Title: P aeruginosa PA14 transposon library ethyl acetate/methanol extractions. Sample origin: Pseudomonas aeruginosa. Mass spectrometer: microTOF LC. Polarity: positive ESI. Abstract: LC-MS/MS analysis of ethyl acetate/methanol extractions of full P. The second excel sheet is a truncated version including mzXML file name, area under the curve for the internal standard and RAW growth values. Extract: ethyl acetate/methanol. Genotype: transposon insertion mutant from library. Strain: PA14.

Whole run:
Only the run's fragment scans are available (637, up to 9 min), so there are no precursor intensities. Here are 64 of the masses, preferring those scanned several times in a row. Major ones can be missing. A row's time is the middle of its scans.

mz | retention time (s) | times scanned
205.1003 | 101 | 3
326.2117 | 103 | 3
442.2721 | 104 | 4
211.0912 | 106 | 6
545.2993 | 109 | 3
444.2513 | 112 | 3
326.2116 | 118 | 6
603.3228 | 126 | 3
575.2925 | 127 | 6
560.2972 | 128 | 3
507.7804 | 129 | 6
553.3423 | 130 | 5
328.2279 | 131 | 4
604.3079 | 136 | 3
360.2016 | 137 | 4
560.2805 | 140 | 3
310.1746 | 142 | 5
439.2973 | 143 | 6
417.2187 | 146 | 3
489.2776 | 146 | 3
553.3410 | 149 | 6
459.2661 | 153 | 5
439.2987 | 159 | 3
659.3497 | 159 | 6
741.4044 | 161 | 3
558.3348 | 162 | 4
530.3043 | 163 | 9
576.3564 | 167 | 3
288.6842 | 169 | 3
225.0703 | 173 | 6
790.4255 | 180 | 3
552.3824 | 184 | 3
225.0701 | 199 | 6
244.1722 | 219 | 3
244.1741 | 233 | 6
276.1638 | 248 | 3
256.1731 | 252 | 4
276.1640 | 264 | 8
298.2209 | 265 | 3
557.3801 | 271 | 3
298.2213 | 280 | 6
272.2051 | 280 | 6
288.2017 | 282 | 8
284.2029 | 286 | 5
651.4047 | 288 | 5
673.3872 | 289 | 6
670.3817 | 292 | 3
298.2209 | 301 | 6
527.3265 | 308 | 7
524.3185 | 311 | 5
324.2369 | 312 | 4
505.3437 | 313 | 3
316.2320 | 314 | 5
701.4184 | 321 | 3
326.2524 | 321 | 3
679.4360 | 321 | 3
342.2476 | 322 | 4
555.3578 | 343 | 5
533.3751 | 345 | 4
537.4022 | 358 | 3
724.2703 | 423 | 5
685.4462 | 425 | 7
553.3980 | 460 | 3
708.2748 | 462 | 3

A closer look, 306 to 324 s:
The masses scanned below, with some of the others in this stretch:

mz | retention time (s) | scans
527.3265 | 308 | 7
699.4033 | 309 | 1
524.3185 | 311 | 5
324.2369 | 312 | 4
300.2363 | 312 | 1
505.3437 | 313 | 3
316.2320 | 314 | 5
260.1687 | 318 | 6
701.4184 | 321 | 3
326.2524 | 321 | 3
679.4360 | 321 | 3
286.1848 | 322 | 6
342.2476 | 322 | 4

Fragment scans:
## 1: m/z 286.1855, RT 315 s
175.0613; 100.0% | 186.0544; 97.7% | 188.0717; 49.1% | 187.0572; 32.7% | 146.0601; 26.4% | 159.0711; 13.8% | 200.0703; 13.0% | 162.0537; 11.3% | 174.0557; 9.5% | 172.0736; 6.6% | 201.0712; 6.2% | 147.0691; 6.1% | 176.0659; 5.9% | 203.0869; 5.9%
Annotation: Likely calcium adduct ion: CaC15H29NNa+.

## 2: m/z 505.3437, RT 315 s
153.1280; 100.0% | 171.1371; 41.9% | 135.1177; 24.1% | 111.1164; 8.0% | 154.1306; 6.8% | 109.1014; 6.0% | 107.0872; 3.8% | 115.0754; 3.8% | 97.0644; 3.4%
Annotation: [M+H]+ of C26H48O9; probably Rha-C10-C10, CCCCCCCC(CC(=O)O)OC(=O)CC(CCCCCCC)OC1OC(C)C(O)C(O)C1O or a near isomer.

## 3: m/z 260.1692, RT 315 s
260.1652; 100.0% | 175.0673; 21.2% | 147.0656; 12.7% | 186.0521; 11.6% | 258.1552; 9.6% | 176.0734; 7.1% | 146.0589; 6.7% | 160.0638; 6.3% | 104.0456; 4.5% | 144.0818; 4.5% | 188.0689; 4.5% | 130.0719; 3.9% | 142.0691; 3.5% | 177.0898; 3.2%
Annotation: Likely calcium adduct ion: CaC15H26N+. This scan alone may not settle the call.

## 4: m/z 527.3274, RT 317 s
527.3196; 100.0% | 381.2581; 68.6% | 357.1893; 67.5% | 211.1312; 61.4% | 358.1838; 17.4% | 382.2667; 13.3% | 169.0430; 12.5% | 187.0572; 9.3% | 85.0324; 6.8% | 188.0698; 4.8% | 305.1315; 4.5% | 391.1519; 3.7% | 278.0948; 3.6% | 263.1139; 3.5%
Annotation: Appears at about the same time as scan 2, and together they fit one molecule, C26H48O9, as [M+H]+ there and [M+Na]+ here. [M+Na]+ of C26H48O9; probably Rha-C10-C10, CCCCCCCC(CC(=O)O)OC(=O)CC(CCCCCCC)OC1OC(C)C(O)C(O)C1O or a near isomer.

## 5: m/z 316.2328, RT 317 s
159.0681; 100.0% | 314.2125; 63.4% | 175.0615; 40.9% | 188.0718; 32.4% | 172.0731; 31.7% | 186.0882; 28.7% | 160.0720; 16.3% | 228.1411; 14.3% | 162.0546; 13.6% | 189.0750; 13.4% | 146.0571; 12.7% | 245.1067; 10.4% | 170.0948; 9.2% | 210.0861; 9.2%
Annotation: Likely formula C20H29NO2 ([M+H]+, ion C20H30NO2+).

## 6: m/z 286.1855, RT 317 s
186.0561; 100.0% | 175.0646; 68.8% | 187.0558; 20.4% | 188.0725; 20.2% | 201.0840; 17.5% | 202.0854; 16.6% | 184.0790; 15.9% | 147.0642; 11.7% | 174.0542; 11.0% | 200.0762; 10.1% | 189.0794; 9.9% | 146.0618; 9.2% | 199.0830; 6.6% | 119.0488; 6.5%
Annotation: Likely calcium adduct ion: CaC15H29NNa+.

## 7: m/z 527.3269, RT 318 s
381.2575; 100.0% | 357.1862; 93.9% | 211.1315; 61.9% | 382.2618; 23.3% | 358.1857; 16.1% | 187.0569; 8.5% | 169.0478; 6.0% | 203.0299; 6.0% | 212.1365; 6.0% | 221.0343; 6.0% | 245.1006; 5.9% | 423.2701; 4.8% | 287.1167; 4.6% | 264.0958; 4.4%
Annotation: Appears at about the same time as scan 2, and together they fit one molecule, C26H48O9, as [M+H]+ there and [M+Na]+ here. [M+Na]+ of C26H48O9; probably Rha-C10-C10, CCCCCCCC(CC(=O)O)OC(=O)CC(CCCCCCC)OC1OC(C)C(O)C(O)C1O or a near isomer. Class: Fatty Acyls.

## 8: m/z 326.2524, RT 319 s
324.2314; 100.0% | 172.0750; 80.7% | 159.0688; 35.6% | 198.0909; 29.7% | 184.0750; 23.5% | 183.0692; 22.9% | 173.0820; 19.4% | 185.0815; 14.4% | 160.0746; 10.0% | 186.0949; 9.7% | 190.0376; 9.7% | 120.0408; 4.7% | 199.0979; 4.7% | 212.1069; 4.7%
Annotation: Likely formula C22H31NO ([M+H]+, ion C22H32NO+).
Candidates for C22H31NO [M+H]+, with the chance of each:
3-[(E)-dodec-1-enyl]-2-methyl-1H-quinolin-4-one, CCCCCCCCCCC=Cc1c(C)[nH]c2ccccc2c1=O: 14%
2-[(E)-tridec-4-enyl]-1H-quinolin-4-one, CCCCCCCCC=CCCCc1cc(=O)c2ccccc2[nH]1: 7%
2-[(Z)-dodec-5-enyl]-1-methylquinolin-4-one, CCCCCCC=CCCCCc1cc(=O)c2ccccc2n1C: 5%
2-[(E)-dodec-1-enyl]-1-methylquinolin-4-one, CCCCCCCCCCC=Cc1cc(=O)c2ccccc2n1C: 4%
1-ethyl-2-[(E)-undec-1-enyl]quinolin-4-one, CCCCCCCCCC=Cc1cc(=O)c2ccccc2n1CC: 3%
not listed: 67%

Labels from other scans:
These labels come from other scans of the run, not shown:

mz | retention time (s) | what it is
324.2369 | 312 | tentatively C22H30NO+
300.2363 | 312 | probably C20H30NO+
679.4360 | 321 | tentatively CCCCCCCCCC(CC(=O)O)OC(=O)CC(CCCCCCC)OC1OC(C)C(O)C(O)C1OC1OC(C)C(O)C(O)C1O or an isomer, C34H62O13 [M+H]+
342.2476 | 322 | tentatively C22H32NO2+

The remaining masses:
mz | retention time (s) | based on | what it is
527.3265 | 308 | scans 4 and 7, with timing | probably [M+Na]+ of the molecule that gives 505.3437 (likely Rha-C10-C10 or an isomer)
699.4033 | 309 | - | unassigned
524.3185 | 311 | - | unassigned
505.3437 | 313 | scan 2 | likely Rha-C10-C10 or an isomer, C26H48O9 [M+H]+
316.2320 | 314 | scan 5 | probably C20H29NO2 [M+H]+
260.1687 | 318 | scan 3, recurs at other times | probably a calcium adduct ion (perhaps background, or a peak's tail)
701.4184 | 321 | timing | probably [M+Na]+ of the molecule that gives 679.4360 (C34H62O13)
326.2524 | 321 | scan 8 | probably C22H31NO [M+H]+
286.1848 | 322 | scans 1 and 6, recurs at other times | probably a calcium adduct ion (perhaps background, or a peak's tail)

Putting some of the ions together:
- At 313 s, 2 masses probably come from one molecule, likely Rha-C10-C10 or an isomer (C26H48O9): 505.3437 [M+H]+ and 527.3265 [M+Na]+.
- At 321 s, 2 masses probably come from one molecule, tentatively CCCCCCCCCC(CC(=O)O)OC(=O)CC(CCCCCCC)OC1OC(C)C(O)C(O)C1OC1OC(C)C(O)C(O)C1O or an isomer (C34H62O13): 679.4360 [M+H]+ and 701.4184 [M+Na]+.